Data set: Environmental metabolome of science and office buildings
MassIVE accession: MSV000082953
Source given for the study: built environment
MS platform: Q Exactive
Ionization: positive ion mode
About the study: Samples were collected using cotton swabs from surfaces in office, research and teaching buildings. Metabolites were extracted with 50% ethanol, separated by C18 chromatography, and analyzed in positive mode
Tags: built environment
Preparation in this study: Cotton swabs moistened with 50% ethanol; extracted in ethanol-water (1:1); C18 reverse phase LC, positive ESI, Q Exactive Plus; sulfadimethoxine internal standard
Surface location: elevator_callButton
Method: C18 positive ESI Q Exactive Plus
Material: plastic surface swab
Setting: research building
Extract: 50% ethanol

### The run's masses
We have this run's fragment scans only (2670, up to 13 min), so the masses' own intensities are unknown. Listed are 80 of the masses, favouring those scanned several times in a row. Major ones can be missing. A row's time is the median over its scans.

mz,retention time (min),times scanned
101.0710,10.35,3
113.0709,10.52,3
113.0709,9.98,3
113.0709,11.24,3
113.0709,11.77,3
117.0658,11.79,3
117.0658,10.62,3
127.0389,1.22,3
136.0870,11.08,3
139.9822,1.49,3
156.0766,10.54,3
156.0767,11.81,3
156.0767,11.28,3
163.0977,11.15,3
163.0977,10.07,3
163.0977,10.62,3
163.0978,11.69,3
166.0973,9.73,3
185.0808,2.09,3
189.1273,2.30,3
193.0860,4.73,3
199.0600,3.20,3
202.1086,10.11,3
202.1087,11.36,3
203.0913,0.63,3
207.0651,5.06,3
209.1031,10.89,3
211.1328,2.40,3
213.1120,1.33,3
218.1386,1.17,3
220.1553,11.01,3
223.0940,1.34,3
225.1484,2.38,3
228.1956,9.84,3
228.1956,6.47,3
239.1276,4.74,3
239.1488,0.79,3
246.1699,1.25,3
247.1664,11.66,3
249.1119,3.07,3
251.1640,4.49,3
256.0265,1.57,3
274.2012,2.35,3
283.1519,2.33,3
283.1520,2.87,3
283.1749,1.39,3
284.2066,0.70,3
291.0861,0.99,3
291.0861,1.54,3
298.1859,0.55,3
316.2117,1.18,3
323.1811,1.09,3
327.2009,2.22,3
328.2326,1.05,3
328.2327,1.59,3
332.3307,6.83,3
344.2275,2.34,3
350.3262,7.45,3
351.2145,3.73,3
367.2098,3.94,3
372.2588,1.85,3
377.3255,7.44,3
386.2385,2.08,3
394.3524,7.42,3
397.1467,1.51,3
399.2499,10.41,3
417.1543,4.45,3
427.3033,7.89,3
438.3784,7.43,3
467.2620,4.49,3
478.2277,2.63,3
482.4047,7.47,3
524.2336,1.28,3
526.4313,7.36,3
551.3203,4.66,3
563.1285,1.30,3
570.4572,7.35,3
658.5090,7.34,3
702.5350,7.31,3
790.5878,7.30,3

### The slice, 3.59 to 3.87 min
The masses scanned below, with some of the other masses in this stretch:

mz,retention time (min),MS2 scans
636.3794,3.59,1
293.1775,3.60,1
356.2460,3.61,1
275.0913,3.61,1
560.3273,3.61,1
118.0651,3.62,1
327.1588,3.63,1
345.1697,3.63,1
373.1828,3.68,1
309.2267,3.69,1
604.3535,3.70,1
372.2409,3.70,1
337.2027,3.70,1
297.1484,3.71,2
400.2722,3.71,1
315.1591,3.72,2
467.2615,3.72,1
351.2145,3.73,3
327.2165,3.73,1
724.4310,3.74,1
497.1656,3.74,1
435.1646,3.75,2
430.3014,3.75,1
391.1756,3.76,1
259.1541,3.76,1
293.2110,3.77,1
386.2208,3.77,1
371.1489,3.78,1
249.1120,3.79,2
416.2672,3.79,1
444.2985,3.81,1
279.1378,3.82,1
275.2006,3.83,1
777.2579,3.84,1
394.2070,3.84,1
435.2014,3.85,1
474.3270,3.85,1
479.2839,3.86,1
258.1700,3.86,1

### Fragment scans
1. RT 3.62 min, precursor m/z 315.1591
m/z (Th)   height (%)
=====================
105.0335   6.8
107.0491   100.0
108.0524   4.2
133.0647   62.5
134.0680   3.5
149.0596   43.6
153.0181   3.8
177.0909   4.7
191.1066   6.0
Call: Tentative: Platyphyllonol (C19H22O4, [M+H]+), c1cc(CCC(O)CC(=O)CCc2ccc(O)cc2)ccc1O, or a close isomer. Alternative with the same formula: 1-(3,4-dihydroxyphenyl)-7-(4-hydroxyphenyl)heptan-3-one (O=C(CCCCc1ccc(O)cc1)CCc1ccc(O)c(O)c1).
Fragment ions: 107.0491 C7H7O+ | 133.0647 C9H9O+

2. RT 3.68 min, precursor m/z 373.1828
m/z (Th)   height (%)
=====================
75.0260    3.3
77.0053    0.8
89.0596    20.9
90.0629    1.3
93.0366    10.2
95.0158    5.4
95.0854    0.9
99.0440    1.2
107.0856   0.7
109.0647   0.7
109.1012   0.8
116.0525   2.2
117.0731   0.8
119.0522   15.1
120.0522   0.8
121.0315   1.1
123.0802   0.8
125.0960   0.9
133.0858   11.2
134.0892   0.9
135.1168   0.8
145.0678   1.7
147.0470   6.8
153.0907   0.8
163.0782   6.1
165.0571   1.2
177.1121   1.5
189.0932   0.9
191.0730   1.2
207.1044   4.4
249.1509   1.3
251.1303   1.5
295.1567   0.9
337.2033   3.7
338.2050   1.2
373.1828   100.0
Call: Low-mass fragments fit 133.0858 C6H13O3+, 99.0440 C5H7O2+, 89.0596 C4H9O2+. Possible markers: 133.0858 (polyethylene glycol unit), 89.0596 (polyethylene glycol unit).

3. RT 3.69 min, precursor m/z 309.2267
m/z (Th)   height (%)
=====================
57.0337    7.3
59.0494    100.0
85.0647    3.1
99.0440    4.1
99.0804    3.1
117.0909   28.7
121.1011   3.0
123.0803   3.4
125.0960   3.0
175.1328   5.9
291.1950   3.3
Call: Likely formula C15H32O6 ([M+H]+, ion C15H33O6+). Likely class: Organooxygen compounds.
Ranked candidates for C15H32O6 [M+H]+: PPG (5), CC(O)COC(C)COC(C)COC(C)COC(C)CO 0.12 | not listed 0.88
Fragment ions: 57.0337 C3H5O+ | 59.0494 C3H7O+ | 99.0440 C5H7O2+ | 117.0909 C6H13O2+ | 175.1328 C9H19O3+

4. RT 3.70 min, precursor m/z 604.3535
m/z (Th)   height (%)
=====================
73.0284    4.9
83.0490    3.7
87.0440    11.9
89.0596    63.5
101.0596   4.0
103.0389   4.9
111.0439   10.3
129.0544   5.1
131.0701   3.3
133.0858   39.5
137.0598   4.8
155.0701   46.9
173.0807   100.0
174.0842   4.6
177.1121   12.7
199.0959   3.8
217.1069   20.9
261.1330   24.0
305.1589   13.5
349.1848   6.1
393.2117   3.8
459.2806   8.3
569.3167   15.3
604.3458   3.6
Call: Likely formula C26H50O14 ([M+NH4]+, ion C26H54NO14+).
Ranked candidates for C26H50O14 [M+NH4]+: O=C(O)CCCCC(=O)OCCOCCOCCOCCOCCOCCOCCOCCOCCOCCO 0.43 | not listed 0.57
Fragment ions: 73.0284 C3H5O2+ | 87.0440 C4H7O2+ | 89.0596 C4H9O2+ | 101.0596 C5H9O2+ | 103.0389 C4H7O3+ | 111.0439 C6H7O2+ | 129.0544 C6H9O3+ | 133.0858 C6H13O3+ | 137.0598 C8H9O2+ | 155.0701 C8H11O3+ | 173.0807 C8H13O4+ | 177.1121 C8H17O4+ | 217.1069 C10H17O5+ | 261.1330 C12H21O6+ | 305.1589 C14H25O7+ | 459.2806 C20H43O11+ | 569.3167 C26H49O13+ (H2O + NH3 lost)

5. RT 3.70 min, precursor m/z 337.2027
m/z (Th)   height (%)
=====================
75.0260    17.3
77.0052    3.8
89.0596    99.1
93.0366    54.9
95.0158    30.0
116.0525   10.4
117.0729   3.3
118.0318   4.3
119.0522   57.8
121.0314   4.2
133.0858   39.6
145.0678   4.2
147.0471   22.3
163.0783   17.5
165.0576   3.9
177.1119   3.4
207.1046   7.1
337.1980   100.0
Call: Low-mass fragments fit 133.0858 C6H13O3+, 89.0596 C4H9O2+. Possible markers: 133.0858 (polyethylene glycol unit), 89.0596 (polyethylene glycol unit).

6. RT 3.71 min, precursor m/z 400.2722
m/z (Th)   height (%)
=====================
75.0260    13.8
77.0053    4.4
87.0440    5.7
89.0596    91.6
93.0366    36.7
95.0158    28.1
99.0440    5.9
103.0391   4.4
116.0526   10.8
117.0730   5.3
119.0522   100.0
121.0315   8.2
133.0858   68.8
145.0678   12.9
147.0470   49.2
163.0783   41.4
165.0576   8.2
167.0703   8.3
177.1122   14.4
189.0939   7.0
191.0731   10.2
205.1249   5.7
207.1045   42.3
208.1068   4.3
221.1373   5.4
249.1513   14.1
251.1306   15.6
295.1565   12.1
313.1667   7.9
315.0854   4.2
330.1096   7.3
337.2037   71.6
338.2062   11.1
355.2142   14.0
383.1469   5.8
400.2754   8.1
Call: Mass differences fit C2H7N to 355.2142. Low-mass fragments fit 167.0703 C9H11O3+, 133.0858 C6H13O3+, 99.0440 C5H7O2+, 89.0596 C4H9O2+, 87.0440 C4H7O2+. Possible markers: 133.0858 (polyethylene glycol unit), 89.0596 (polyethylene glycol unit).

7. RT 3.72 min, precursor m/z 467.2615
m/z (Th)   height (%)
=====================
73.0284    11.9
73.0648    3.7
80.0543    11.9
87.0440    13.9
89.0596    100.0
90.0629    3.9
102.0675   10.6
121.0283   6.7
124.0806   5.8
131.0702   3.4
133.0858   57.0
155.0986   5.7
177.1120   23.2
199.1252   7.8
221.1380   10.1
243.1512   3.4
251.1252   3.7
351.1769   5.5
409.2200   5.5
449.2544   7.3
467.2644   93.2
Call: Low-mass fragments fit 133.0858 C6H13O3+, 89.0596 C4H9O2+, 87.0440 C4H7O2+, 73.0284 C3H5O2+. Possible markers: 133.0858 (polyethylene glycol unit), 89.0596 (polyethylene glycol unit). Candidate ion formulas, none certain: C23H40NaO8+ 0.35.

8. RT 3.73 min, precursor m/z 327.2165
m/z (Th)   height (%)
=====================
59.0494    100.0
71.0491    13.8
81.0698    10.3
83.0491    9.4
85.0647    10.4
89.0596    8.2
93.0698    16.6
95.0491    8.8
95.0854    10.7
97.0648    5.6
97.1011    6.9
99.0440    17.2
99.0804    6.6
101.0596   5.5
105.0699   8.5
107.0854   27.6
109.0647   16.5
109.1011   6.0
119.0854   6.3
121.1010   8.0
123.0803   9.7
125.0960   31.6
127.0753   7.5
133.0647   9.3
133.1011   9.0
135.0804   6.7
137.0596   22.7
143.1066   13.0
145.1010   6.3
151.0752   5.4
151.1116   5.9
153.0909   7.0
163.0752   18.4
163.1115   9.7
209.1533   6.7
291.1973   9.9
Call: Likely formula C18H30O5 ([M+H]+, ion C18H31O5+).
Fragment ions: 59.0494 C3H7O+ | 71.0491 C4H7O+ | 81.0698 C6H9+ | 83.0491 C5H7O+ | 85.0647 C5H9O+ | 93.0698 C7H9+ | 95.0491 C6H7O+ | 95.0854 C7H11+ | 97.0648 C6H9O+ | 97.1011 C7H13+ | 99.0440 C5H7O2+ | 99.0804 C6H11O+ | 101.0596 C5H9O2+ | 105.0699 C8H9+ | 107.0854 C8H11+ | 109.0647 C7H9O+ | 109.1011 C8H13+ | 119.0854 C9H11+ | 121.1010 C9H13+ | 123.0803 C8H11O+ | 125.0960 C8H13O+ | 127.0753 C7H11O2+ | 133.0647 C9H9O+ | 133.1011 C10H13+ | 135.0804 C9H11O+ | 137.0596 C8H9O2+ | 143.1066 C8H15O2+ | 145.1010 C11H13+ | 151.0752 C9H11O2+ | 151.1116 C10H15O+ | 153.0909 C9H13O2+ | 163.0752 C10H11O2+ | 163.1115 C11H15O+ | 209.1533 C13H21O2+

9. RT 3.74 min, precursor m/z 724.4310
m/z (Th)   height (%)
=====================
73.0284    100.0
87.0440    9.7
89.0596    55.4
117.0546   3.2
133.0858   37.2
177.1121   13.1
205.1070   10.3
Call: Likely formula C31H62O17 ([M+NH4]+, ion C31H66NO17+). Likely class: Carboxylic acids and derivatives.
Ranked candidates for C31H62O17 [M+NH4]+: O=C(O)CCOCCOCCOCCOCCOCCOCCOCCOCCOCCOCCOCCOCCOCCOCCO 0.15 | O=COCCOCCOCCOCCOCCOCCOCCOCCOCCOCCOCCOCCOCCOCCOCCO (in silico) 0.10 | COC(=O)COCCOCCOCCOCCOCCOCCOCCOCCOCCOCCOCCOCCOCCOCCO 0.08 | not listed 0.67
Fragment ions: 73.0284 C3H5O2+ | 87.0440 C4H7O2+ | 89.0596 C4H9O2+ | 133.0858 C6H13O3+ | 177.1121 C8H17O4+ | 205.1070 C9H17O5+

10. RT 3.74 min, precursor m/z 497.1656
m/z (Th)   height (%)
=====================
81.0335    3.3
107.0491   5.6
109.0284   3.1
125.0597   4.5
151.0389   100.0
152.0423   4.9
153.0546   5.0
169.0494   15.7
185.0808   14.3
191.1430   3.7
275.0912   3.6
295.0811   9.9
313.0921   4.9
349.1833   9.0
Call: Composition C23H29O12+; not identified further. Likely class: Tannins.
Fragment ions: 107.0491 C7H7O+ | 125.0597 C7H9O2+ | 151.0389 C8H7O3+ | 153.0546 C8H9O3+ | 169.0494 C8H9O4+ | 185.0808 C9H13O4+ | 295.0811 C14H15O7+ | 313.0921 C14H17O8+

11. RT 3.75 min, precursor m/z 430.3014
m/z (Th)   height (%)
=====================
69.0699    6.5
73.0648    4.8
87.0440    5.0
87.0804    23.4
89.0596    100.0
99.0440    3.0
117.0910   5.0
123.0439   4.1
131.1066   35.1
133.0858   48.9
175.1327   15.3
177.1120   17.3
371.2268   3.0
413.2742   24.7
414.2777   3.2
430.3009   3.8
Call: [M+NH4]+ of C19H40O9; best candidate, uncertain: CCCOCCOCCOCCOCCOCCOCCOCCOCCO. Likely class: Organooxygen compounds.
Ranked candidates for C19H40O9 [M+NH4]+: CCCOCCOCCOCCOCCOCCOCCOCCOCCO 0.54 | CC(C)OCCOCCOCCOCCOCCOCCOCCOCCO 0.07 | not listed 0.39
Fragment ions: 69.0699 C5H9+ | 73.0648 C4H9O+ | 87.0440 C4H7O2+ | 87.0804 C5H11O+ | 89.0596 C4H9O2+ | 117.0910 C6H13O2+ | 123.0439 C7H7O2+ | 131.1066 C7H15O2+ | 133.0858 C6H13O3+ | 175.1327 C9H19O3+ | 177.1120 C8H17O4+ | 413.2742 C19H41O9+ (NH3 lost) | 430.3009 C19H44NO9+ (precursor)

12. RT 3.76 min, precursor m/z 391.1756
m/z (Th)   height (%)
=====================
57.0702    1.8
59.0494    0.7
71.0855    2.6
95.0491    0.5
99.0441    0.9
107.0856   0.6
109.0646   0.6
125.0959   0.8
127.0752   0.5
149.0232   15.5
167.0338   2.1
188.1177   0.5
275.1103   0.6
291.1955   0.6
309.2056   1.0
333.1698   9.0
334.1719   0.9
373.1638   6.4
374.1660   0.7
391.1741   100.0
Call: Formula C21H26O7 ([M+H]+), rings plus double bonds: 9. No structure assigned.
Fragment ions: 57.0702 C4H9+ | 59.0494 C3H7O+ | 71.0855 C5H11+ | 99.0441 C5H7O2+ | 107.0856 C8H11+ | 109.0646 C7H9O+ | 125.0959 C8H13O+ | 149.0232 C8H5O3+ | 167.0338 C8H7O4+ | 333.1698 C19H25O5+ (C2H2O2 lost) | 373.1638 C21H25O6+ (H2O lost) | 391.1741 C21H27O7+ (precursor)

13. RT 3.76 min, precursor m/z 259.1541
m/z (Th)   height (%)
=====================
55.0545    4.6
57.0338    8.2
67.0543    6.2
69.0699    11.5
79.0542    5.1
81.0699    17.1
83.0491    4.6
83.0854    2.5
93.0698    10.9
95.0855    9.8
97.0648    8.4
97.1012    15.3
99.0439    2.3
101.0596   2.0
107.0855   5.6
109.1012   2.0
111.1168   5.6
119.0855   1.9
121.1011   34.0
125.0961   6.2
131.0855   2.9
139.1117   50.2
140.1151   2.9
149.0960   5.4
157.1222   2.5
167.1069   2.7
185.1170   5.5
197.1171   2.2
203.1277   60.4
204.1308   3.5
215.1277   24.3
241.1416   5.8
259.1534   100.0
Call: Best ion formula, uncertain: C13H23O5+.
Fragment ions: 55.0545 C4H7+ | 57.0338 C3H5O+ | 67.0543 C5H7+ | 69.0699 C5H9+ | 79.0542 C6H7+ | 81.0699 C6H9+ | 83.0491 C5H7O+ | 83.0854 C6H11+ | 93.0698 C7H9+ | 95.0855 C7H11+ | 97.0648 C6H9O+ | 97.1012 C7H13+ | 107.0855 C8H11+ | 111.1168 C8H15+ | 121.1011 C9H13+ | 125.0961 C8H13O+ | 131.0855 C10H11+ | 139.1117 C9H15O+ | 149.0960 C10H13O+ | 157.1222 C9H17O2+ | 167.1069 C10H15O2+ (C3H8O3 lost) | 185.1170 C10H17O3+ (C3H6O2 lost) | 203.1277 C10H19O4+ (C3H4O lost) | 215.1277 C11H19O4+ (C2H4O lost) | 259.1534 C13H23O5+ (precursor)

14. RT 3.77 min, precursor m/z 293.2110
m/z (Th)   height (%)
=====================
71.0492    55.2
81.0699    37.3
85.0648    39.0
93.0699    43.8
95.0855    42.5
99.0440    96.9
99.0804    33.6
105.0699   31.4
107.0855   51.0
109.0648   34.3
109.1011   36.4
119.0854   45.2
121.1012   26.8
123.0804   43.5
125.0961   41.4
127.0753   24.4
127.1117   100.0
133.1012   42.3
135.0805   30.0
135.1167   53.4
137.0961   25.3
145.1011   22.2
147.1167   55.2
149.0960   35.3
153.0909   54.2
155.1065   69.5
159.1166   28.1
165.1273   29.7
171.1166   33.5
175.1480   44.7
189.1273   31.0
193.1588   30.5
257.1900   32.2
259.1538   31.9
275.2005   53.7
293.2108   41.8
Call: Composition C18H29O3+; not identified further.
Fragment ions: 71.0492 C4H7O+ | 81.0699 C6H9+ | 85.0648 C5H9O+ | 93.0699 C7H9+ | 95.0855 C7H11+ | 99.0440 C5H7O2+ | 99.0804 C6H11O+ | 105.0699 C8H9+ | 107.0855 C8H11+ | 109.0648 C7H9O+ | 109.1011 C8H13+ | 119.0854 C9H11+ | 121.1012 C9H13+ | 123.0804 C8H11O+ | 125.0961 C8H13O+ | 127.0753 C7H11O2+ | 127.1117 C8H15O+ | 133.1012 C10H13+ | 135.0805 C9H11O+ | 135.1167 C10H15+ | 137.0961 C9H13O+ | 145.1011 C11H13+ | 147.1167 C11H15+ | 149.0960 C10H13O+ | 153.0909 C9H13O2+ | 155.1065 C9H15O2+ | 159.1166 C12H15+ | 165.1273 C11H17O+ | 175.1480 C13H19+ | 189.1273 C13H17O+ | 193.1588 C13H21O+ | 257.1900 C18H25O+ (2 H2O lost) | 275.2005 C18H27O2+ (H2O lost) | 293.2108 C18H29O3+ (precursor)

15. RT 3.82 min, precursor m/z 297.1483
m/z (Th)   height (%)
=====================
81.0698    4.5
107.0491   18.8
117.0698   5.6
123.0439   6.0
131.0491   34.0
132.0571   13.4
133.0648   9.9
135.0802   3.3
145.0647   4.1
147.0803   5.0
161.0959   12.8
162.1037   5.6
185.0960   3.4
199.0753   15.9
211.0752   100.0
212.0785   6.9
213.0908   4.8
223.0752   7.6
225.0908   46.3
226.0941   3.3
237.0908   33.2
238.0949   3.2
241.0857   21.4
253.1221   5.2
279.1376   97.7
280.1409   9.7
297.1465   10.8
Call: Composition C19H21O3+; not identified further.
Fragment ions: 81.0698 C6H9+ | 107.0491 C7H7O+ | 117.0698 C9H9+ | 123.0439 C7H7O2+ | 131.0491 C9H7O+ | 132.0571 C9H8O+• | 133.0648 C9H9O+ | 145.0647 C10H9O+ | 147.0803 C10H11O+ | 161.0959 C11H13O+ | 199.0753 C13H11O2+ (C6H10O lost) | 211.0752 C14H11O2+ (C5H10O lost) | 213.0908 C14H13O2+ (C5H8O lost) | 223.0752 C15H11O2+ (C4H10O lost) | 225.0908 C15H13O2+ (C4H8O lost) | 237.0908 C16H13O2+ (C3H8O lost) | 241.0857 C15H13O3+ (C4H8 lost) | 253.1221 C17H17O2+ (C2H4O lost) | 279.1376 C19H19O2+ (H2O lost) | 297.1465 C19H21O3+ (precursor)

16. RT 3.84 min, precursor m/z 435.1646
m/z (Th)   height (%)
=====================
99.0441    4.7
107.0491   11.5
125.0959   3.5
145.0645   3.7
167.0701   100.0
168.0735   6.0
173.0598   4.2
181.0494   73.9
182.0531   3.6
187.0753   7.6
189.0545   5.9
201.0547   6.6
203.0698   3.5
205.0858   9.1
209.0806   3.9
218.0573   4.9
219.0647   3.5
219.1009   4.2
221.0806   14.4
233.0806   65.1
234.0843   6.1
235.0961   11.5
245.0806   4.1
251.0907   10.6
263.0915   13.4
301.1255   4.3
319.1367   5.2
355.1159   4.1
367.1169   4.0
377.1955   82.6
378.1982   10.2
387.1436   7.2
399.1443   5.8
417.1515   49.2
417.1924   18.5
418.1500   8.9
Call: Likely formula C22H26O9 ([M+H]+, ion C22H27O9+). Likely class: Furanoid lignans.
Ranked candidates for C22H26O9 [M+H]+: Ciwujiatone, COc1cc(C(=O)C2COC(c3cc(OC)c(O)c(OC)c3)C2CO)cc(OC)c1O 0.49 | not listed 0.51
Fragment ions: 99.0441 C5H7O2+ | 107.0491 C7H7O+ | 167.0701 C9H11O3+ | 173.0598 C11H9O2+ | 181.0494 C9H9O4+ | 187.0753 C12H11O2+ | 189.0545 C11H9O3+ | 201.0547 C12H9O3+ | 205.0858 C12H13O3+ | 219.1009 C13H15O3+ | 221.0806 C12H13O4+ | 233.0806 C13H13O4+ | 235.0961 C13H15O4+ | 245.0806 C14H13O4+ | 251.0907 C13H15O5+ | 263.0915 C14H15O5+ | 367.1169 C21H19O6+ | 387.1436 C21H23O7+ (CH4O2 lost) | 399.1443 C22H23O7+ (2 H2O lost)

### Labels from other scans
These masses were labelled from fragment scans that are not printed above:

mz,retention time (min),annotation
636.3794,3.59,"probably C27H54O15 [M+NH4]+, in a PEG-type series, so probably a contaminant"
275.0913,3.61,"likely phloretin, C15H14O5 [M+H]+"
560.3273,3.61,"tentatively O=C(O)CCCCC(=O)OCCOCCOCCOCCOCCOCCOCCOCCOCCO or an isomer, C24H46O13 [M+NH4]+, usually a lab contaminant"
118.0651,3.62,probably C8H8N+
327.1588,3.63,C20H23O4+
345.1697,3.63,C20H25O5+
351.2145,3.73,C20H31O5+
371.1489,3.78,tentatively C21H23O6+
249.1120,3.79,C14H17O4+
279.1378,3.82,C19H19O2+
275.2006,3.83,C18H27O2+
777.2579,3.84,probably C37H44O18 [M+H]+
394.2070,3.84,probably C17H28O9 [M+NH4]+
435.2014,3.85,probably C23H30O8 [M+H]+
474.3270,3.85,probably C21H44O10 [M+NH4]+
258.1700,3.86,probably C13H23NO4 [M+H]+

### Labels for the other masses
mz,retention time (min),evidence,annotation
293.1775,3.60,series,"probably a PEG-type polymer or detergent, in a series 44.026 Da apart in neutral mass"
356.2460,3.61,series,"probably a PEG-type polymer or detergent, in a series 44.026 Da apart in neutral mass"
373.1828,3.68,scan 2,no label
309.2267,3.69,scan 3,probably C15H32O6 [M+H]+
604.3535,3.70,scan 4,probably C26H50O14 [M+NH4]+
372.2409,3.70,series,"probably a PEG-type polymer or detergent, in a series 44.026 Da apart in neutral mass"
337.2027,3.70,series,"probably a PEG-type polymer or detergent, in a series 44.026 Da apart in neutral mass"
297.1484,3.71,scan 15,C19H21O3+
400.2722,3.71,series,"probably a PEG-type polymer or detergent, in a series 44.026 Da apart in neutral mass"
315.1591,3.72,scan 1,"tentatively Platyphyllonol or an isomer, C19H22O4 [M+H]+"
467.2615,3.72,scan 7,no label
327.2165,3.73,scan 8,probably C18H30O5 [M+H]+
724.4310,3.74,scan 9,"probably C31H62O17 [M+NH4]+, in a PEG-type series, so probably a contaminant"
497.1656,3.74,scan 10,C23H29O12+
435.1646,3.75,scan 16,probably C22H26O9 [M+H]+
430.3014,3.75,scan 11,"tentatively CCCOCCOCCOCCOCCOCCOCCOCCOCCO, C19H40O9 [M+NH4]+, usually a lab contaminant"
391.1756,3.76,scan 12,probably C21H26O7 [M+H]+
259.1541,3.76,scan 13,tentatively C13H23O5+
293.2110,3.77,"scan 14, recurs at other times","C18H29O3+ (perhaps background, or a peak's tail)"
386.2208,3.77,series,"probably a PEG-type polymer or detergent, in a series 44.026 Da apart in neutral mass"
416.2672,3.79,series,"probably a PEG-type polymer or detergent, in a series 44.026 Da apart in neutral mass"
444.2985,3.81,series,"probably a PEG-type polymer or detergent, in a series 44.026 Da apart in neutral mass"
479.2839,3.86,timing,probably [M+Na]+ of the molecule that gives 474.3270 (C21H44O10)

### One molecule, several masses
- At 3.85 min, 2 masses probably come from one molecule, C21H44O10: 474.3270 [M+NH4]+ and 479.2839 [M+Na]+.